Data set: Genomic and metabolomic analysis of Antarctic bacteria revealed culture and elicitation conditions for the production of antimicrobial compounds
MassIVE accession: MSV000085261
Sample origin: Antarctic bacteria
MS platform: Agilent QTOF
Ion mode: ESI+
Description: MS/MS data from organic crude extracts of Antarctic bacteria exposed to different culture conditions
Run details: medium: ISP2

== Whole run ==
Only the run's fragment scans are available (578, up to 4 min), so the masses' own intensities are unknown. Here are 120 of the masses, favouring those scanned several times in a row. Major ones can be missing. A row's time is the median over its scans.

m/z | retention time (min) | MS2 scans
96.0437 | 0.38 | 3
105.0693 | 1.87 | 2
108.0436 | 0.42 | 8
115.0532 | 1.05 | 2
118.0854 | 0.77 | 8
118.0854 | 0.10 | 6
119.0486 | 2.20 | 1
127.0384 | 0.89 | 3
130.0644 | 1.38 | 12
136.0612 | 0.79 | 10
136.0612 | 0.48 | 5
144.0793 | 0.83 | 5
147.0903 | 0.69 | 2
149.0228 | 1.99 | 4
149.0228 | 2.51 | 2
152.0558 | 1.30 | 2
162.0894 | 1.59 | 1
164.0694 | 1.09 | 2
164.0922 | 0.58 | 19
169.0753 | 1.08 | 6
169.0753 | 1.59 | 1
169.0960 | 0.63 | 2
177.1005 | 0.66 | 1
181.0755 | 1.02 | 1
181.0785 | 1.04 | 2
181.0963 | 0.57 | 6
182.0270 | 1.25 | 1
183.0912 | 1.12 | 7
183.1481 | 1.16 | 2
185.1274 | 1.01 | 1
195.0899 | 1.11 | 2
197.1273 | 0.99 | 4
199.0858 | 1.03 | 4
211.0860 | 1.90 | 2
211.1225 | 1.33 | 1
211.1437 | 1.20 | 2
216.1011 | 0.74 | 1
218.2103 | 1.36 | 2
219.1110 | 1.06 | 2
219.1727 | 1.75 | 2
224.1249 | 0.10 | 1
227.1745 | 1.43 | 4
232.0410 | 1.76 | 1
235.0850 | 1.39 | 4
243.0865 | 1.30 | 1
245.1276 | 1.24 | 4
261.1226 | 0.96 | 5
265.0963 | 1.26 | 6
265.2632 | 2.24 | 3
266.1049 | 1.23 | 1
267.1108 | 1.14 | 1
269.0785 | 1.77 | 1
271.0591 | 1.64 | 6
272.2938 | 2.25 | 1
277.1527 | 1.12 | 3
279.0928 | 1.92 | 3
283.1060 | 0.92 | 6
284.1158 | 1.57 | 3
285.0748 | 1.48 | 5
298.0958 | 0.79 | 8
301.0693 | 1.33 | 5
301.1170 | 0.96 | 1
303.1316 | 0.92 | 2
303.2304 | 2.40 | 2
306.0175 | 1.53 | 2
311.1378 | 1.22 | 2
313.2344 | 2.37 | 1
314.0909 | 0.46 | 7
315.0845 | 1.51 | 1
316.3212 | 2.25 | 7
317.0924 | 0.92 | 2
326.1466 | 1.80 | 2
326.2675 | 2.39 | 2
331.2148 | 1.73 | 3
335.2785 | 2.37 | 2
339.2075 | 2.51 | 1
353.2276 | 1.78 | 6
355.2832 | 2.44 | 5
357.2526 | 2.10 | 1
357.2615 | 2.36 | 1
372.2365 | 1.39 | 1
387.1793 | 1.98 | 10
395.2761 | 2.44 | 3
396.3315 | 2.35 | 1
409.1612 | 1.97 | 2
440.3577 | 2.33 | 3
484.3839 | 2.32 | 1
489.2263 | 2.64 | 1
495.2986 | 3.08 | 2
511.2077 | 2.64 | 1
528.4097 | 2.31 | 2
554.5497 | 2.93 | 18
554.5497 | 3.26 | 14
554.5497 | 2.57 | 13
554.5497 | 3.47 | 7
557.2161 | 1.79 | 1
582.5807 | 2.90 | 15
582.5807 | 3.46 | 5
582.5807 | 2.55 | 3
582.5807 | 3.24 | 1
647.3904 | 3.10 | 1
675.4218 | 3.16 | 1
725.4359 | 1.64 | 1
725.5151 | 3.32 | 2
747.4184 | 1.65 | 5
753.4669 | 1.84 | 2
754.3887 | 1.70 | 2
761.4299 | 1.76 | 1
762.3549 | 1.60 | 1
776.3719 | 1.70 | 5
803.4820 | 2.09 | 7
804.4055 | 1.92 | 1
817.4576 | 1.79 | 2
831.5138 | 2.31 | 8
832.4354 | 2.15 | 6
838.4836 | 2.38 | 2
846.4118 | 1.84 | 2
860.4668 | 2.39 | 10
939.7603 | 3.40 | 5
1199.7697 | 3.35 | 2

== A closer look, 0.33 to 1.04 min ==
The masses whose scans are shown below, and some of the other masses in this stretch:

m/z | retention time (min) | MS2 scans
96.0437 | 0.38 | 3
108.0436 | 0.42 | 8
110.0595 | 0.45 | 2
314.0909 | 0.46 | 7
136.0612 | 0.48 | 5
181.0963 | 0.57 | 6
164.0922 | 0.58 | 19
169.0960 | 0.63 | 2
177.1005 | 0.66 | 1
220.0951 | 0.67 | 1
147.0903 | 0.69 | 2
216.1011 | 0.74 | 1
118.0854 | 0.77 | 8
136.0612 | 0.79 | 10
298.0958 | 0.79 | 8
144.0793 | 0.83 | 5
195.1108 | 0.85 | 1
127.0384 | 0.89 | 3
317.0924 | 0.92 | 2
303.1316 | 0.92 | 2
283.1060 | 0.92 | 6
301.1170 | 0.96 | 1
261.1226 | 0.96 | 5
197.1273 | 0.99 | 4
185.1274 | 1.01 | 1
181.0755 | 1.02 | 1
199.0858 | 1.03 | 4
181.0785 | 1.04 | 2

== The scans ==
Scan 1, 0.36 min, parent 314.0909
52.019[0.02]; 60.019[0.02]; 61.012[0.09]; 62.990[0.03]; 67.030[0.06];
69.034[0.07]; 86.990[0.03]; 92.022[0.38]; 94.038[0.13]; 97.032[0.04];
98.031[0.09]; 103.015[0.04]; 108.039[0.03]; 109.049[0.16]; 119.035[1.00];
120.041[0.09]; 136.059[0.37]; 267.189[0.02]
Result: Ion C11H16N5O4S+, likely [M+H]+ of C11H15N5O4S; structure open. Confidence 0.97.
Annotated peaks:
61.012 C2H5S+
67.030 C3H3N2+
69.034 C4H5O+
136.059 C4H10NO4+
Possible structures for C11H15N5O4S [M+H]+ (probability):
5'-Deoxy-5'-(methylsulfinyl)adenosine, C[S+]([O-])CC1OC(n2cnc3c(N)ncnc32)C(O)C1O, p=0.21
not listed, p=0.79

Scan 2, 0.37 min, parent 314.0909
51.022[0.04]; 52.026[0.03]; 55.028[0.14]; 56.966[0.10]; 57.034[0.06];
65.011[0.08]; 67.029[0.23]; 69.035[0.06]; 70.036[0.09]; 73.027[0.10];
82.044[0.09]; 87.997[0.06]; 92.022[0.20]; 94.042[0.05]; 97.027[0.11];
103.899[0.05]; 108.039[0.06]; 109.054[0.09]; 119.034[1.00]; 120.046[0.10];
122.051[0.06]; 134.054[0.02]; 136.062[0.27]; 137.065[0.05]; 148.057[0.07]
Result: Ion C11H16N5O4S+, likely [M+H]+ of C11H15N5O4S; structure open. Confidence 0.95.
Annotated peaks:
55.028 C2H3N2+
57.034 C3H5O+
67.029 C3H3N2+
73.027 C3H5O2+
136.062 C5H6N5+
Possible structures for C11H15N5O4S [M+H]+ (probability):
5'-Deoxy-5'-(methylsulfinyl)adenosine, C[S+]([O-])CC1OC(n2cnc3c(N)ncnc32)C(O)C1O, p=0.21
not listed, p=0.79

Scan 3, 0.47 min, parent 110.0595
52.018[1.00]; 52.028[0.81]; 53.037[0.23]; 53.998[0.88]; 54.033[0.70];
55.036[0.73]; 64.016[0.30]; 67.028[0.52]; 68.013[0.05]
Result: Composition C6H8NO+; not identified further. Confidence 0.97.
Annotated peaks:
52.018 C3H2N+ (C3H6O lost)
53.037 C4H5+ (C2H3NO lost)
53.998 C2NO+ (C4H8 lost)
54.033 C3H4N+ (C3H4O lost)
68.013 C3H2NO+ (C3H6 lost)

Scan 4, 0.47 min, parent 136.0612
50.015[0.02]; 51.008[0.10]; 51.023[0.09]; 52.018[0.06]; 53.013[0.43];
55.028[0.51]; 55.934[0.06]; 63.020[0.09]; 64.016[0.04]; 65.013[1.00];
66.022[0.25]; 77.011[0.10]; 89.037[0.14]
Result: Composition C5H6N5+; not identified further. Confidence 1.00.
Annotated peaks:
52.018 C3H2N+ (C2H4N4 lost)
53.013 C2HN2+ (C3H5N3 lost)
55.028 C2H3N2+ (C3H3N3 lost)
65.013 C3HN2+ (C2H5N3 lost)

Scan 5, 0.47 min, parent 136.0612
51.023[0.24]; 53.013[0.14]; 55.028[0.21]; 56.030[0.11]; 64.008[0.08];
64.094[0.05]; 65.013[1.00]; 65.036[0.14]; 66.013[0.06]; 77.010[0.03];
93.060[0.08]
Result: Composition C5H6N5+; not identified further. Confidence 1.00.
Annotated peaks:
53.013 C2HN2+ (C3H5N3 lost)
55.028 C2H3N2+ (C3H3N3 lost)
65.013 C3HN2+ (C2H5N3 lost)

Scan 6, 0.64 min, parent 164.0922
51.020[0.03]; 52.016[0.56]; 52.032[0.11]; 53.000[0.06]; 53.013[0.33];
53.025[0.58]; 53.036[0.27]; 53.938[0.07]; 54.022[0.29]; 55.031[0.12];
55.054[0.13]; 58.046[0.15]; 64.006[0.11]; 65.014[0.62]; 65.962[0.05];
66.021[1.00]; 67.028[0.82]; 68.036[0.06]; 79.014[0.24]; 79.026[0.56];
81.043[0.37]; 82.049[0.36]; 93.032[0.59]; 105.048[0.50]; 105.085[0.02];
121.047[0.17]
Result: Ion C7H10N5+, likely [M+H]+ of C7H9N5; structure open. Confidence 0.88.
Annotated peaks:
53.013 C2HN2+
55.054 C4H7+
65.014 C3HN2+ (C4H9N3 lost)
67.028 C3H3N2+ (C4H7N3 lost)
81.043 C4H5N2+ (C3H5N3 lost)
Possible structures (probability):
6-dimethylaminopurine, CN(C)c1ncnc2nc[nH]c12 as [M+H]+, p=0.48
3,9-dimethyladenine, Cn1cnc2c(N)nc[n+](C)c21 as [M]+, p=0.06
not listed, p=0.46

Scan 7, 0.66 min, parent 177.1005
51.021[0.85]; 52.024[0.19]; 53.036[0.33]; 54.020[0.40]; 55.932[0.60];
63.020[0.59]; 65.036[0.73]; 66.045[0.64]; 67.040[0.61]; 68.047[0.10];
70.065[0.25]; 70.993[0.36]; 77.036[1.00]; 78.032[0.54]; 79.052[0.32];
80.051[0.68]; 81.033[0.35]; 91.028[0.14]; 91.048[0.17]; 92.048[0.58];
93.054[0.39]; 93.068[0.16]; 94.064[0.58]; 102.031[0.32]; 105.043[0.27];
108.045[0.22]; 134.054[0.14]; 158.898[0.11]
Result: Best ion formula, uncertain: C10H13N2O+. Much of the strong signal is not assigned to this ion.

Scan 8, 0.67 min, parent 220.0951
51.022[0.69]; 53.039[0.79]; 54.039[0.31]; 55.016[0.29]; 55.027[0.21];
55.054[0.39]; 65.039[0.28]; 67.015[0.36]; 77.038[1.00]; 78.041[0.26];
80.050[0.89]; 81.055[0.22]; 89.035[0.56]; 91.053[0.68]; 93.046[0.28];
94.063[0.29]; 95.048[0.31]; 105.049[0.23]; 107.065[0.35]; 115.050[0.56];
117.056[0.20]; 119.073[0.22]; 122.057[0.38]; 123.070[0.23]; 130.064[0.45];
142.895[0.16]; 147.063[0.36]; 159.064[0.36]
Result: Best ion formula, uncertain: C12H14NO3+. A better scan would help confirm this. Confidence 0.89.
Annotated peaks:
51.022 C4H3+
53.039 C4H5+
55.054 C4H7+
65.039 C5H5+
77.038 C6H5+
80.050 C5H6N+
91.053 C7H7+
95.048 C6H7O+
117.056 C5H9O3+
130.064 C9H8N+ (C3H6O3 lost)

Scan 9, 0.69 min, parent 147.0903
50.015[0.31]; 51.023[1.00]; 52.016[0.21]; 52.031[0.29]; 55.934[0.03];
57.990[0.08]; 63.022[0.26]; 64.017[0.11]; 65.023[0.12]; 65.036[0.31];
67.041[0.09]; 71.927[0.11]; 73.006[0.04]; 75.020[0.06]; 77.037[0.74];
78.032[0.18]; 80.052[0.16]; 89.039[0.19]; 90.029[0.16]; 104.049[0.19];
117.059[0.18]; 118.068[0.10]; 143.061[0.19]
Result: Tentatively Dimethylbenzimidazole, Cc1cc2nc[nH]c2cc1C (C9H10N2, [M+H]+). Confidence 0.50.
Annotated peaks:
51.023 C4H3+ (C5H8N2 lost)
52.016 C3H2N+ (C6H9N lost)
63.022 C5H3+ (C4H8N2 lost)
64.017 C4H2N+ (C5H9N lost)
77.037 C6H5+ (C3H6N2 lost)
78.032 C5H4N+ (C4H7N lost)
89.039 C7H5+ (C2H6N2 lost)
104.049 C7H6N+ (C2H5N lost)
Possible structures for C9H10N2 [M+H]+ (probability):
Dimethylbenzimidazole, Cc1cc2nc[nH]c2cc1C, p=0.50
1,3-Dimethylpyrrolo[1,2-a]pyrazine, Cc1cn2cccc2c(C)n1, p=0.06
3,4-Dimethylpyrrolo[1,2-a]pyrazine, Cc1ncc2cccn2c1C, p=0.05
not listed, p=0.39

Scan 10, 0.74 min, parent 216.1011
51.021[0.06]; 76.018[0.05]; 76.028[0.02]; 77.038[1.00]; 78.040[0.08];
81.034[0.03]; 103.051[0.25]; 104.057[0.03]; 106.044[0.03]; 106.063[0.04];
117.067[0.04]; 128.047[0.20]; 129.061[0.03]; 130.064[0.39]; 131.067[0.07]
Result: Best ion formula, uncertain: C13H14NO2+. A better scan would help confirm this. Confidence 0.73.
Annotated peaks:
51.021 C4H3+
77.038 C6H5+
130.064 C9H8N+ (C4H6O2 lost)

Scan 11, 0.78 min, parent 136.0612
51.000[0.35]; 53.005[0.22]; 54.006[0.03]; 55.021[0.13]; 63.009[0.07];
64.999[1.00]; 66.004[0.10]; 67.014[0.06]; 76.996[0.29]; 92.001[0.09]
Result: Best ion formula, uncertain: C5H6N5+. Much of the strong signal is not assigned to this ion.

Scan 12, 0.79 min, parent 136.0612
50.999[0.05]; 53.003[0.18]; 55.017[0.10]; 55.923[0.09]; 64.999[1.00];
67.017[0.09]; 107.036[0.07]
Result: Composition C5H6N5+; not identified further. A better scan would help confirm this. Much of the strong signal is not assigned to this ion.

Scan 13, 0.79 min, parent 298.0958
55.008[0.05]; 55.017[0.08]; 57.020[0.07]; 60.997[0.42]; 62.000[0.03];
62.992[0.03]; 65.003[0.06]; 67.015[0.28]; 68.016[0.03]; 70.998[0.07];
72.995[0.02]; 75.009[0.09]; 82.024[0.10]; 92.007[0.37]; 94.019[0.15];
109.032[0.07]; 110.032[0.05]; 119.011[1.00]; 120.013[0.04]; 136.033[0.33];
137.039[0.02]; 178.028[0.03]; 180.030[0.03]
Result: Ion C11H16N5O3S+, likely [M+H]+ of C11H15N5O3S; structure open. Confidence 0.92. Likely class: 5'-deoxyribonucleosides. A better scan would help confirm this.
Annotated peaks:
55.017 C3H3O+
65.003 C4HO+
75.009 C2H3O3+
109.032 C3H9O2S+
Possible structures for C11H15N5O3S [M+H]+ (probability):
5'-methylthioadenosine, CSCC1OC(n2cnc3c(N)ncnc32)C(O)C1O, p=0.48
not listed, p=0.52

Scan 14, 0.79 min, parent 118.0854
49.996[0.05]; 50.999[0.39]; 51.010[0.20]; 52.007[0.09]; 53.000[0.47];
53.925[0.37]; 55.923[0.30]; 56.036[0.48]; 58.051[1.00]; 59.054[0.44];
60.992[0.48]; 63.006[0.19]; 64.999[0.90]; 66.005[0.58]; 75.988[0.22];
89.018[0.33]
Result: Best ion formula, uncertain: C5H12NO2+. Much of the strong signal is not assigned to this ion.

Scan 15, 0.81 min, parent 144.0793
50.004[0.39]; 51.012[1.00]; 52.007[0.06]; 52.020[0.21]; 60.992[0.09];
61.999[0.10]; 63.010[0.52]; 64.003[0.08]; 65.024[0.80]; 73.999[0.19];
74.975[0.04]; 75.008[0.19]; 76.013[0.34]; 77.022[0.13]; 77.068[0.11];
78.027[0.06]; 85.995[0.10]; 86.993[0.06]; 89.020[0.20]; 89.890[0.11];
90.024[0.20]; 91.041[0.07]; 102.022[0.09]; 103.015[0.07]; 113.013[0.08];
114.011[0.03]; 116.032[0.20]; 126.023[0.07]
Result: Composition C10H10N+; not identified further. A better scan would help confirm this. Much of the strong signal is not assigned to this ion.

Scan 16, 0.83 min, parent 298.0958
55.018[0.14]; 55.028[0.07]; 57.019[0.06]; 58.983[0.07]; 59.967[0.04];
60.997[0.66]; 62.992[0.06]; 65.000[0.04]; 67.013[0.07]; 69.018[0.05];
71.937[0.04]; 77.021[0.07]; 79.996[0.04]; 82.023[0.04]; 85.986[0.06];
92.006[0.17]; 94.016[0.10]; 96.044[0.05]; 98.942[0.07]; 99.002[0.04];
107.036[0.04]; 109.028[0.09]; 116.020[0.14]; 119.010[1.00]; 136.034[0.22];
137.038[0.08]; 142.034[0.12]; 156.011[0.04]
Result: [M+H]+ of C11H15N5O3S, probably 5'-methylthioadenosine, CSCC1OC(n2cnc3c(N)ncnc32)C(O)C1O. A better scan would help confirm this. Confidence 0.77.
Annotated peaks:
55.018 C3H3O+
55.028 C2H3N2+
85.986 C2NO3+
96.044 C5H6NO+
99.002 C3H3N2S+
107.036 C4H3N4+
109.028 C6H5O2+
Possible structures for C11H15N5O3S [M+H]+ (probability):
5'-methylthioadenosine, CSCC1OC(n2cnc3c(N)ncnc32)C(O)C1O, p=0.77
not listed, p=0.23

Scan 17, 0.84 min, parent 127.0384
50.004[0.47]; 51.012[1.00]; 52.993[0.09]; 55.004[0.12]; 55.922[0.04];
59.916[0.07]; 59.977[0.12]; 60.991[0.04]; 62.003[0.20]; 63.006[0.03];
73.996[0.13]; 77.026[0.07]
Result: Best ion formula, uncertain: C6H7O3+. A better scan would help confirm this. Much of the strong signal is not assigned to this ion.

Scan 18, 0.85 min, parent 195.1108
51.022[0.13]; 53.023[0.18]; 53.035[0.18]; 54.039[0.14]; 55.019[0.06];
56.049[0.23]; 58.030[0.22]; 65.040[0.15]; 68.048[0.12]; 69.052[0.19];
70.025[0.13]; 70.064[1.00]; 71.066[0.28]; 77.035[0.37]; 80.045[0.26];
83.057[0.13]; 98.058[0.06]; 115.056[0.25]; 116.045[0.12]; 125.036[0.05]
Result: [M+H]+ of C10H14N2O2; a weak lead is O=C1C2CCCN2C(=O)C2CCCN12 or something close to it. A better scan would help confirm this. Confidence 0.57.
Annotated peaks:
51.022 C4H3+
55.019 C3H3O+
56.049 C3H6N+
58.030 C2H4NO+
68.048 C4H6N+
70.064 C4H8N+
98.058 C5H8NO+ (C5H7NO lost)
125.036 C5H5N2O2+ (C5H10 lost)

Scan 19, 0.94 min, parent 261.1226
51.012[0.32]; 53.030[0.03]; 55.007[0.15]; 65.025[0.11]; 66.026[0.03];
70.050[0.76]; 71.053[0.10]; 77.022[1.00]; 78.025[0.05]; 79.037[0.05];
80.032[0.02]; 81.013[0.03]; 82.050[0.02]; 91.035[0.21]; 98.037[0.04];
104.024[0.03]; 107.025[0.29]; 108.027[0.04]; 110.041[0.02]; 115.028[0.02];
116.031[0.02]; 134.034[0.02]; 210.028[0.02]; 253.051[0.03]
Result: Composition C14H17N2O3+; not identified further. A better scan would help confirm this.

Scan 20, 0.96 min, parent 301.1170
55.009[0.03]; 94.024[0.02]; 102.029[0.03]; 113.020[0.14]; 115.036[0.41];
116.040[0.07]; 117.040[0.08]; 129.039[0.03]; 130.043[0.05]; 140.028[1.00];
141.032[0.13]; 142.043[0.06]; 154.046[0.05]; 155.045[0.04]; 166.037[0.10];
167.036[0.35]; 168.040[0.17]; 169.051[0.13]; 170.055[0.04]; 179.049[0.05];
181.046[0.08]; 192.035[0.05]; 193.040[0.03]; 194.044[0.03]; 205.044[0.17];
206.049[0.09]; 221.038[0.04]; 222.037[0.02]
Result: Composition C16H17N2O4+; not identified further. A better scan would help confirm this. Much of the strong signal is not assigned to this ion.

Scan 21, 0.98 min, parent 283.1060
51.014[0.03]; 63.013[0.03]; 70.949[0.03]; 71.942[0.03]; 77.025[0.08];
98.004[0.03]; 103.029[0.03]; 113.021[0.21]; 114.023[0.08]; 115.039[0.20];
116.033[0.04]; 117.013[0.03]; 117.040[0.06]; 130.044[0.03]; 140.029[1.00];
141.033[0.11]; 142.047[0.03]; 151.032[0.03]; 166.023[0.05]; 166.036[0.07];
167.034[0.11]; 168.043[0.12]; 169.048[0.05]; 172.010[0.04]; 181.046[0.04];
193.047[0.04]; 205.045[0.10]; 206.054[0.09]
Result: Composition C16H15N2O3+; not identified further. A better scan would help confirm this. Much of the strong signal is not assigned to this ion.

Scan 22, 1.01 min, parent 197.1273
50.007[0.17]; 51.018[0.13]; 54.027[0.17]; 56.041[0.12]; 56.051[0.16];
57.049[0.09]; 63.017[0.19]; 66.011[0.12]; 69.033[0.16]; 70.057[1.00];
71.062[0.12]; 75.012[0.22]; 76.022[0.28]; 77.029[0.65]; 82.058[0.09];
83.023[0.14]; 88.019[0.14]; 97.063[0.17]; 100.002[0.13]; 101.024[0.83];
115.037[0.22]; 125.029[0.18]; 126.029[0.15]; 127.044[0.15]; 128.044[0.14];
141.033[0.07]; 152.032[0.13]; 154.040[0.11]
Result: Best ion formula, uncertain: C10H17N2O2+. A better scan would help confirm this. Much of the strong signal is not assigned to this ion.

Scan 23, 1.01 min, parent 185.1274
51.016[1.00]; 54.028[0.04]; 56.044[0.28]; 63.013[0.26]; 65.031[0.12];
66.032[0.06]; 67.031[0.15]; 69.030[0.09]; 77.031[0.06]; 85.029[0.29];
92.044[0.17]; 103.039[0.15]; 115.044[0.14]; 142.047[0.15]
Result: Best ion formula, uncertain: C9H17N2O2+. A better scan would help confirm this. Much of the strong signal is not assigned to this ion.

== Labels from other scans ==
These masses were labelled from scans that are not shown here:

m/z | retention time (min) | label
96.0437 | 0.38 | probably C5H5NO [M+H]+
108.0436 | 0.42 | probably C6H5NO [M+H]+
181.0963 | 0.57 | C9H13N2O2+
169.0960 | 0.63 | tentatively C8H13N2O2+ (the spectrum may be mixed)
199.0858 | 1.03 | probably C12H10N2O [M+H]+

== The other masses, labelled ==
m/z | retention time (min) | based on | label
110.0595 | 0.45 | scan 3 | C6H8NO+
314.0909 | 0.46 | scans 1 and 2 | probably C11H15N5O4S [M+H]+
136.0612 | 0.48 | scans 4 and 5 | C5H6N5+
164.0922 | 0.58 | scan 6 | probably C7H9N5 [M+H]+
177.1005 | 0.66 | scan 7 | tentatively C10H13N2O+ (the spectrum may be mixed)
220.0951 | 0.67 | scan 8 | tentatively C12H14NO3+
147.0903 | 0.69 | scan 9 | tentatively Dimethylbenzimidazole, C9H10N2 [M+H]+
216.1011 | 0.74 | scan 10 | tentatively C13H14NO2+
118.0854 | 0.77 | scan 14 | tentatively C5H12NO2+ (the spectrum may be mixed)
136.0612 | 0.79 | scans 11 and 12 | tentatively C5H6N5+ (the spectrum may be mixed)
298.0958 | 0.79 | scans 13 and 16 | likely 5'-methylthioadenosine, C11H15N5O3S [M+H]+
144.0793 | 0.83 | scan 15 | probably C10H10N+ (the spectrum may be mixed)
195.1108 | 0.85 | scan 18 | tentatively O=C1C2CCCN2C(=O)C2CCCN12 or an isomer, C10H14N2O2 [M+H]+
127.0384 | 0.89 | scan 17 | tentatively C6H7O3+ (the spectrum may be mixed)
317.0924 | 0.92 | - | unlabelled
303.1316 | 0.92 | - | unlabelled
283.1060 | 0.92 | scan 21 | probably C16H15N2O3+ (the spectrum may be mixed)
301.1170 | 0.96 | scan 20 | probably C16H17N2O4+ (the spectrum may be mixed)
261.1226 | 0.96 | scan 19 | probably C14H17N2O3+
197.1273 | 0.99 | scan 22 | tentatively C10H17N2O2+ (the spectrum may be mixed)
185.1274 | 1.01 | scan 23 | tentatively C9H17N2O2+ (the spectrum may be mixed)
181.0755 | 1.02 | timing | probably [M+H-H2O]+ of the molecule that gives 199.0858 (C12H10N2O)
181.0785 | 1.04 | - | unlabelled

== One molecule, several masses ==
- At 1.03 min, 2 masses probably come from one molecule, C12H10N2O: 199.0858 [M+H]+ and 181.0755 [M+H-H2O]+.